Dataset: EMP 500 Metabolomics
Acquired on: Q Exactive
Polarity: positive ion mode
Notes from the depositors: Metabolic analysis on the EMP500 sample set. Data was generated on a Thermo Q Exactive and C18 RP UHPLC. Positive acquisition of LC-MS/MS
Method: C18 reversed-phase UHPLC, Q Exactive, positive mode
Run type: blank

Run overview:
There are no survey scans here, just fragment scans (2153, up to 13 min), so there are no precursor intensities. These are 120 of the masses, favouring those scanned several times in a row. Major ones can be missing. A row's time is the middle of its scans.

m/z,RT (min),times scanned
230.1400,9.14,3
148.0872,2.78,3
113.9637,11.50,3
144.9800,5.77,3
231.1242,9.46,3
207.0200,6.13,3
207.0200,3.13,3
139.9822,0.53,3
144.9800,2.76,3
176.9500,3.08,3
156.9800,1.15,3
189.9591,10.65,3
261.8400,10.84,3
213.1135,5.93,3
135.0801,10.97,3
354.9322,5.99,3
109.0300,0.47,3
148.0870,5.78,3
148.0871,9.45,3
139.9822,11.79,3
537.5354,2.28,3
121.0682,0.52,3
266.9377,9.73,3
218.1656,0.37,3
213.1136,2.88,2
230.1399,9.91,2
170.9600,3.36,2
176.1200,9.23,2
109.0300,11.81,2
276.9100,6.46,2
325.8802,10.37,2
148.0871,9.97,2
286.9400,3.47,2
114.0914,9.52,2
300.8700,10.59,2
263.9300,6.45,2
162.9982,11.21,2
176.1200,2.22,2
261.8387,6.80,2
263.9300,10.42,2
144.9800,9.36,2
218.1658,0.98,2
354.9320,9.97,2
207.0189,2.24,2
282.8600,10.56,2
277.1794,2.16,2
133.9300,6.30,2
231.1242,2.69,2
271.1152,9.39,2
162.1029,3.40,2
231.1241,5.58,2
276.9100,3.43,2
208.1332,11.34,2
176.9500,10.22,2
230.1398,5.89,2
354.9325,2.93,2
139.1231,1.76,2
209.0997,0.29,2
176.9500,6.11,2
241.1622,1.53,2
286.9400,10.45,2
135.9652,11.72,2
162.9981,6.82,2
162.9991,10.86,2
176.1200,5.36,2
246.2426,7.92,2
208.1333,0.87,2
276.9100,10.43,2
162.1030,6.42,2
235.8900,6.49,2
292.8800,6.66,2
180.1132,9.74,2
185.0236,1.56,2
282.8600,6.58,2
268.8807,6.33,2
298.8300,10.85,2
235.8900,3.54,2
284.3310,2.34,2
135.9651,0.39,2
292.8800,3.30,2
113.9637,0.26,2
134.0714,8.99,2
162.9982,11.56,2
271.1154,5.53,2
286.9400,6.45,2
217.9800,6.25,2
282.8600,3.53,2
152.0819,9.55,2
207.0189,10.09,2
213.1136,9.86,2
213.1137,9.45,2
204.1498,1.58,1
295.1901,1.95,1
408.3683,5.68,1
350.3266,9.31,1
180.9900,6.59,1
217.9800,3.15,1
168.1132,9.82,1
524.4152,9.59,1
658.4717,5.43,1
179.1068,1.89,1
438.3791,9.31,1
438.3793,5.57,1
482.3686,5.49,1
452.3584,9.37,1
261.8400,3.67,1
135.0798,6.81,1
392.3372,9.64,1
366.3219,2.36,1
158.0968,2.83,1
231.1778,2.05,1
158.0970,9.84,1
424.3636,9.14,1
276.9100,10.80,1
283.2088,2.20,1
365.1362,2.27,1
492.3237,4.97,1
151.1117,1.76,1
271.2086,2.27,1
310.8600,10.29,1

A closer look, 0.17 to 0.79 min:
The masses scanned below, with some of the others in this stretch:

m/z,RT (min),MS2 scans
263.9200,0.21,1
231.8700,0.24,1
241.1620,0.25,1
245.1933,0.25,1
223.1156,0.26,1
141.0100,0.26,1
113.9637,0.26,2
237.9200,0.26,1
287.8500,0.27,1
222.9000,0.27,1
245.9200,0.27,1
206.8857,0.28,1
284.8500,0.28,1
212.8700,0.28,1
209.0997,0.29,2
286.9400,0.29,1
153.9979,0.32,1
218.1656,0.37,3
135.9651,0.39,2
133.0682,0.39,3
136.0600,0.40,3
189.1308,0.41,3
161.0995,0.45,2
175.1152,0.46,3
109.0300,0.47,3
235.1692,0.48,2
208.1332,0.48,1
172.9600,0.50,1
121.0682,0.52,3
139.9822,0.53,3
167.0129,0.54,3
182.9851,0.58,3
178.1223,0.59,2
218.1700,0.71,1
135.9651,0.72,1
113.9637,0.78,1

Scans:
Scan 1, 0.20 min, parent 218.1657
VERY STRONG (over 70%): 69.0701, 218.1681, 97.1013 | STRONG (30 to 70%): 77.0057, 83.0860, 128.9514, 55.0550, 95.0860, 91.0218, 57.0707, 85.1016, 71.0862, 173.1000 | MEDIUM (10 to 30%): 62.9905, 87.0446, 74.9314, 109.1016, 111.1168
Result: Fragments with one fitting formula: 111.1168 C8H15+, 109.1016 C8H13+, 97.1013 C7H13+, 95.0860 C7H11+, 85.1016 C6H13+, 83.0860 C6H11+, 71.0862 C5H11+, 69.0701 C5H9+, 57.0707 C4H9+, 55.0550 C4H7+.

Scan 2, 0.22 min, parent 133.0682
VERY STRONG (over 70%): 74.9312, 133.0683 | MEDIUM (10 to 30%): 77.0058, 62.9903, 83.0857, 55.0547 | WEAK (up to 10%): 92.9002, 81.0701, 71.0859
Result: Best ion formula, uncertain: C6H13OS+.

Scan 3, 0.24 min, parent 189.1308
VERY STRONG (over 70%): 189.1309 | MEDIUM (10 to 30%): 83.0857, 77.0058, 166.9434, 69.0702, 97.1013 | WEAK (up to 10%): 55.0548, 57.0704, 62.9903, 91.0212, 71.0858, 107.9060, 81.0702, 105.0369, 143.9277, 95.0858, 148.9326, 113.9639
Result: Ion C10H21OS+, likely [M+H]+ of C10H20OS; structure open.
Assigned peaks:
- 55.0548 C4H7+
- 57.0704 C4H9+
- 62.9903 CH3OS+
- 69.0702 C5H9+
- 71.0858 C5H11+
- 77.0058 C2H5OS+
- 81.0702 C6H9+
- 83.0857 C6H11+
- 91.0212 C3H7OS+ loss of C7H14
- 95.0858 C7H11+
- 97.1013 C7H13+ loss of C3H8OS
- 105.0369 C4H9OS+ loss of C6H12
- 189.1309 C10H21OS+ (precursor)

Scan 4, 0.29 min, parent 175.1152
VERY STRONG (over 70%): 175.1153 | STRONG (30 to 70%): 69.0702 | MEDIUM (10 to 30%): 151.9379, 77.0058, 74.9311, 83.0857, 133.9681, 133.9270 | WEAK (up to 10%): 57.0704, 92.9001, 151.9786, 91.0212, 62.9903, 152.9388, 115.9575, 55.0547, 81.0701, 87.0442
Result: Best ion formula, uncertain: C9H19OS+.
Assigned peaks:
- 55.0547 C4H7+
- 57.0704 C4H9+
- 62.9903 CH3OS+
- 69.0702 C5H9+
- 77.0058 C2H5OS+ loss of C7H14
- 81.0701 C6H9+
- 83.0857 C6H11+ loss of C3H8OS
- 91.0212 C3H7OS+ loss of C6H12
- 175.1153 C9H19OS+ (precursor)
Structure candidates for C9H18OS [M+H]+, most likely first:
- CCCCCCCCC=S=O (in silico), p=13%
- other, p=87%

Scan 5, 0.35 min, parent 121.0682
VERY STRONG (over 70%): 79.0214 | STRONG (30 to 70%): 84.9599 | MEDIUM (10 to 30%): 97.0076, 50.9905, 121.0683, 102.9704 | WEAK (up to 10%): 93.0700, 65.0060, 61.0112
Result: Ion C5H13OS+, likely [M+H]+ of C5H12OS; structure open.
Assigned peaks:
- 50.9905 H3OS+ loss of C5H10
- 61.0112 C2H5S+ loss of C3H8O
- 65.0060 CH5OS+ loss of C4H8
- 79.0214 C2H7OS+ loss of C3H6
- 121.0683 C5H13OS+ (precursor)

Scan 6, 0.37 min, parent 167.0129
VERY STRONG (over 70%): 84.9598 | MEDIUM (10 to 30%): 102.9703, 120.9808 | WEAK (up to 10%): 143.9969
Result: Reads as calcium adduct ion (CaC5H7N2O2+).

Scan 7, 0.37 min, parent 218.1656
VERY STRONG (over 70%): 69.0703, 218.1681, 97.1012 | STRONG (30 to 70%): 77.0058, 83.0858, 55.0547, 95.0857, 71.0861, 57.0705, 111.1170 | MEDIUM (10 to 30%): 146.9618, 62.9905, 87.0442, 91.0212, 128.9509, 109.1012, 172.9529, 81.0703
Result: Fragments with one fitting formula: 111.1170 C8H15+, 109.1012 C8H13+, 97.1012 C7H13+, 95.0857 C7H11+, 83.0858 C6H11+, 81.0703 C6H9+, 71.0861 C5H11+, 69.0703 C5H9+, 57.0705 C4H9+, 55.0547 C4H7+.

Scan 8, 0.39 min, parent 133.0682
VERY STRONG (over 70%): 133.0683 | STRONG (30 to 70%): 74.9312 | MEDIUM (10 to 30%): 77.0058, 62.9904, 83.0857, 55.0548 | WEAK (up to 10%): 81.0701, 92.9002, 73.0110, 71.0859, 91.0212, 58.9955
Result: Best ion formula, uncertain: C6H13OS+.
Assigned peaks:
- 55.0548 C4H7+ loss of C2H6OS
- 58.9955 C2H3S+ loss of C4H10O
- 62.9904 CH3OS+ loss of C5H10
- 71.0859 C5H11+ loss of CH2OS
- 73.0110 C3H5S+ loss of C3H8O
- 77.0058 C2H5OS+ loss of C4H8
- 81.0701 C6H9+
- 83.0857 C6H11+ loss of H2OS
- 91.0212 C3H7OS+ loss of C3H6
- 133.0683 C6H13OS+ (precursor)
Structure candidates for C6H12OS [M+H]+, most likely first:
- 1-sulfinylhexane, CCCCCC=S=O, p=9%
- 3-methyl-1-sulfinylpentane, CCC(C)CC=S=O, p=4%
- other, p=87%

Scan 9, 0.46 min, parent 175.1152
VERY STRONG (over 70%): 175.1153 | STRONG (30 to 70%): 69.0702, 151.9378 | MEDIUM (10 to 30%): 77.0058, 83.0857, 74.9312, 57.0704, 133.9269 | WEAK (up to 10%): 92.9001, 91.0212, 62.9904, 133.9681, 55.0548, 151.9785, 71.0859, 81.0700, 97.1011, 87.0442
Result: Best ion formula, uncertain: C9H19OS+.
Assigned peaks:
- 55.0548 C4H7+
- 57.0704 C4H9+
- 62.9904 CH3OS+
- 69.0702 C5H9+
- 71.0859 C5H11+
- 77.0058 C2H5OS+ loss of C7H14
- 81.0700 C6H9+
- 83.0857 C6H11+ loss of C3H8OS
- 91.0212 C3H7OS+ loss of C6H12
- 97.1011 C7H13+ loss of C2H6OS
- 175.1153 C9H19OS+ (precursor)
Structure candidates for C9H18OS [M+H]+, most likely first:
- CCCCCCCCC=S=O (in silico), p=13%
- other, p=87%

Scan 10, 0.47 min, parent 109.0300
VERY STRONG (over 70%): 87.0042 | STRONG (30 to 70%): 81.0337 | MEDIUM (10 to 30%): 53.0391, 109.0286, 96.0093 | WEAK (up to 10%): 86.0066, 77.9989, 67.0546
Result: Ion C6H5O2+, likely [M+H]+ of C6H4O2; structure open. Much of the strong signal is not assigned to this ion.

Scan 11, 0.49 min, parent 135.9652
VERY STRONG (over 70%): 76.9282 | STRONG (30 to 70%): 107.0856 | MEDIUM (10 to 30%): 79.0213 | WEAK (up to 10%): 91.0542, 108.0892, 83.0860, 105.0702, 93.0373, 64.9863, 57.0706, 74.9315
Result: No annotation.

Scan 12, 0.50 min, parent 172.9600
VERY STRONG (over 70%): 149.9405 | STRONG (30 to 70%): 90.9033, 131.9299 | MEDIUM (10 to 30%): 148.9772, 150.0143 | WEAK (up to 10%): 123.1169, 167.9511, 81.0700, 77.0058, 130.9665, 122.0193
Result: Likely inorganic or metal-containing ion.

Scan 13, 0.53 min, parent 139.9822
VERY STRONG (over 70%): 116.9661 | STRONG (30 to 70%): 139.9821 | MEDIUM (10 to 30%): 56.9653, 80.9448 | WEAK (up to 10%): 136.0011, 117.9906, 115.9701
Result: Likely inorganic or metal-containing ion. This scan alone may not settle the call.

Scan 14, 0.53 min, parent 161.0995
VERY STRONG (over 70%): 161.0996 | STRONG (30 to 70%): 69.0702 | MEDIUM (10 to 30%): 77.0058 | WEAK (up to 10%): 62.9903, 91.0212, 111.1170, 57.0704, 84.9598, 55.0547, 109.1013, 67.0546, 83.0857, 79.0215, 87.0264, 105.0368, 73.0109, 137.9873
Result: Ion C8H17OS+, likely [M+H]+ of C8H16OS; structure open.
Assigned peaks:
- 55.0547 C4H7+
- 57.0704 C4H9+
- 62.9903 CH3OS+ loss of C7H14
- 67.0546 C5H7+
- 69.0702 C5H9+ loss of C3H8OS
- 73.0109 C3H5S+ loss of C5H12O
- 77.0058 C2H5OS+ loss of C6H12
- 79.0215 C2H7OS+ loss of C6H10
- 83.0857 C6H11+ loss of C2H6OS
- 87.0264 C4H7S+ loss of C4H10O
- 91.0212 C3H7OS+ loss of C5H10
- 105.0368 C4H9OS+ loss of C4H8
- 109.1013 C8H13+
- 111.1170 C8H15+ loss of H2OS
- 161.0996 C8H17OS+ (precursor)
Structure candidates for C8H16OS [M+H]+, most likely first:
- 1-sulfinyloctane, CCCCCCCC=S=O, p=14%
- 3-butyl-1-oxido-2,3,4,5-tetrahydrothiophen-1-ium, CCCCC1CC[S+]([O-])C1, p=4%
- 2,4,6-trimethylthiane 1-oxide, CC1CC(C)S(=O)C(C)C1, p=4%
- other, p=78%

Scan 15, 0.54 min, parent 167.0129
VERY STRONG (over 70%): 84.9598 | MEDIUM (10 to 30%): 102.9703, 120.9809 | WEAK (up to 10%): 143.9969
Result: Reads as calcium adduct ion (CaC5H7N2O2+).

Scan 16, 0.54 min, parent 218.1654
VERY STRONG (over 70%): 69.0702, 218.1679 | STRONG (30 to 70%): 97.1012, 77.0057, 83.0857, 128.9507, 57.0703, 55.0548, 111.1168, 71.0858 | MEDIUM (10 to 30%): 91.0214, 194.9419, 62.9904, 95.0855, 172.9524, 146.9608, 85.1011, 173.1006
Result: Fragments with one fitting formula: 111.1168 C8H15+, 97.1012 C7H13+, 95.0855 C7H11+, 85.1011 C6H13+, 83.0857 C6H11+, 71.0858 C5H11+, 69.0702 C5H9+, 57.0703 C4H9+, 55.0548 C4H7+.

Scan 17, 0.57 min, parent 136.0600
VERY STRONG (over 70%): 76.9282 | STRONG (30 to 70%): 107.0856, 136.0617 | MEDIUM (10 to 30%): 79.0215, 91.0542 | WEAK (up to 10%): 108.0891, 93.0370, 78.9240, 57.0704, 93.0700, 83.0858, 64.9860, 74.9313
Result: Fragments with one fitting formula: 57.0704 C4H9+.

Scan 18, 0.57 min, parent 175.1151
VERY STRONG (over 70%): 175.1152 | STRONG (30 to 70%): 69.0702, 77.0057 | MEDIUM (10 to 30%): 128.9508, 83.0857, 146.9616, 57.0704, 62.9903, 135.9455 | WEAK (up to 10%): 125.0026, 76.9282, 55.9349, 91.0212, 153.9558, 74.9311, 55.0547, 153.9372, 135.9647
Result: Best ion formula, uncertain: C9H19OS+. This spectrum alone may not be enough to confirm it.
Assigned peaks:
- 55.0547 C4H7+
- 57.0704 C4H9+
- 62.9903 CH3OS+
- 69.0702 C5H9+
- 77.0057 C2H5OS+ loss of C7H14
- 83.0857 C6H11+ loss of C3H8OS
- 91.0212 C3H7OS+ loss of C6H12
- 175.1152 C9H19OS+ (precursor)

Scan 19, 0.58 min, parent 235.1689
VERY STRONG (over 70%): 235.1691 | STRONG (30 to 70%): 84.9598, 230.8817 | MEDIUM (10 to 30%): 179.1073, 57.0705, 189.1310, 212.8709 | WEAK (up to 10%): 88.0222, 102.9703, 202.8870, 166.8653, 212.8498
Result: Best ion formula, uncertain: C15H23O2+.

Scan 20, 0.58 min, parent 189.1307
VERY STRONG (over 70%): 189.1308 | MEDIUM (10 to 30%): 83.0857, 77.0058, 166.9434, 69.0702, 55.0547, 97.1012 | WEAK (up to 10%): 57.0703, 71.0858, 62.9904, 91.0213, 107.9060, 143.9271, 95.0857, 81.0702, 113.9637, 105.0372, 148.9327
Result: Ion C10H21OS+, likely [M+H]+ of C10H20OS; structure open.
Assigned peaks:
- 55.0547 C4H7+
- 57.0703 C4H9+
- 62.9904 CH3OS+
- 69.0702 C5H9+
- 71.0858 C5H11+
- 77.0058 C2H5OS+
- 81.0702 C6H9+
- 83.0857 C6H11+
- 91.0213 C3H7OS+ loss of C7H14
- 95.0857 C7H11+
- 97.1012 C7H13+ loss of C3H8OS
- 105.0372 C4H9OS+ loss of C6H12
- 189.1308 C10H21OS+ (precursor)

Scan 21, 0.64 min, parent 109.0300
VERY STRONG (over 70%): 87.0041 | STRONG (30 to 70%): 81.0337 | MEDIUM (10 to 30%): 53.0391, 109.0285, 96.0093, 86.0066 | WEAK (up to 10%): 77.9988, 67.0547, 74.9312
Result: Ion C6H5O2+, likely [M+H]+ of C6H4O2; structure open. Much of the strong signal is not assigned to this ion.

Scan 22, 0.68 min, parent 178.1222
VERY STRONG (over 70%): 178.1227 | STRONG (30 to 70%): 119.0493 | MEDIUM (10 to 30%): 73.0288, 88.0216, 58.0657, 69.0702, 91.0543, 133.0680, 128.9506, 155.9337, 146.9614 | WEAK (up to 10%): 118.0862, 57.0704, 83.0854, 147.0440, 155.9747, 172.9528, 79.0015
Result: Ion C11H16NO+, likely [M+H]+ of C11H15NO; structure open.

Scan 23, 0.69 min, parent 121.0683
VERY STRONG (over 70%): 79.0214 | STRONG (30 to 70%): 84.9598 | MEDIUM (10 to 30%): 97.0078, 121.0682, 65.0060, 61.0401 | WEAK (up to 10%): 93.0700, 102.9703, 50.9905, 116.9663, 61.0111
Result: Ion C5H13OS+, likely [M+H]+ of C5H12OS; structure open.
Assigned peaks:
- 50.9905 H3OS+ loss of C5H10
- 61.0111 C2H5S+ loss of C3H8O
- 65.0060 CH5OS+ loss of C4H8
- 79.0214 C2H7OS+ loss of C3H6
- 121.0682 C5H13OS+ (precursor)

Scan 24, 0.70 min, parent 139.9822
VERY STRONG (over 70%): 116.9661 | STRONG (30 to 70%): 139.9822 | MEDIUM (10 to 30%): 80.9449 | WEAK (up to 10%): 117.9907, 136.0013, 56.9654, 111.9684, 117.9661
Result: Likely inorganic or metal-containing ion.

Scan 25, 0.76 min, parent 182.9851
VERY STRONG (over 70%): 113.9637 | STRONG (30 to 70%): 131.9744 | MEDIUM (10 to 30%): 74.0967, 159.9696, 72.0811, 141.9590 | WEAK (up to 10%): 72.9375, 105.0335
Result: Likely inorganic or metal-containing ion.

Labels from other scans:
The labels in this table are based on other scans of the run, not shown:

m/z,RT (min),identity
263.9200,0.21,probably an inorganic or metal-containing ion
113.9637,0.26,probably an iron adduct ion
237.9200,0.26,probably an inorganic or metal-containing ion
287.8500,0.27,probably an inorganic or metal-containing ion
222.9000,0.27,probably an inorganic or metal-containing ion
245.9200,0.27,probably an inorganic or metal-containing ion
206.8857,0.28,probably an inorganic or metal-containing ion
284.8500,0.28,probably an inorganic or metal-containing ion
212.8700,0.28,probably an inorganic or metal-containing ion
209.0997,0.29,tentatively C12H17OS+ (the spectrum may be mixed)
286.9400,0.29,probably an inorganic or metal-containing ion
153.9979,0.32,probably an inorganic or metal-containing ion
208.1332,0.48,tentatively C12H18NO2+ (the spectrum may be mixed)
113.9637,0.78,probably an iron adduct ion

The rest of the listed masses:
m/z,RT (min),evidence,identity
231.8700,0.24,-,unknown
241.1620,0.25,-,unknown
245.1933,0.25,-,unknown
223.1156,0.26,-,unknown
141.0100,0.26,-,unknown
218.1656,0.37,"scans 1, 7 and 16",unknown
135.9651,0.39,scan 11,unknown
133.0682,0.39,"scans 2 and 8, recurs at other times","tentatively C6H13OS+ (perhaps background, or a peak's tail)"
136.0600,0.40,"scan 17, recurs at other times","unknown (perhaps background, or a peak's tail)"
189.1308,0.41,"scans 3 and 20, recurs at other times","probably C10H20OS [M+H]+ (perhaps background, or a peak's tail)"
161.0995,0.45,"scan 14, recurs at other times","probably C8H16OS [M+H]+ (perhaps background, or a peak's tail)"
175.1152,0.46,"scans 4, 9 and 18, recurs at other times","tentatively C9H19OS+ (perhaps background, or a peak's tail)"
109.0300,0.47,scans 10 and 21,probably C6H4O2 [M+H]+ (the spectrum may be mixed)
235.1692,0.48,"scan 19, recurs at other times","tentatively C15H23O2+ (perhaps background, or a peak's tail)"
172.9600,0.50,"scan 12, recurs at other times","probably an inorganic or metal-containing ion (perhaps background, or a peak's tail)"
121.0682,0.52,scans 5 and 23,probably C5H12OS [M+H]+
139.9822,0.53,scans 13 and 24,probably an inorganic or metal-containing ion
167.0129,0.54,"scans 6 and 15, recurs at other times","probably a calcium adduct ion (perhaps background, or a peak's tail)"
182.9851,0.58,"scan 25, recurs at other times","probably an inorganic or metal-containing ion (perhaps background, or a peak's tail)"
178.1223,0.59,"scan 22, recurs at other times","probably C11H15NO [M+H]+ (perhaps background, or a peak's tail)"
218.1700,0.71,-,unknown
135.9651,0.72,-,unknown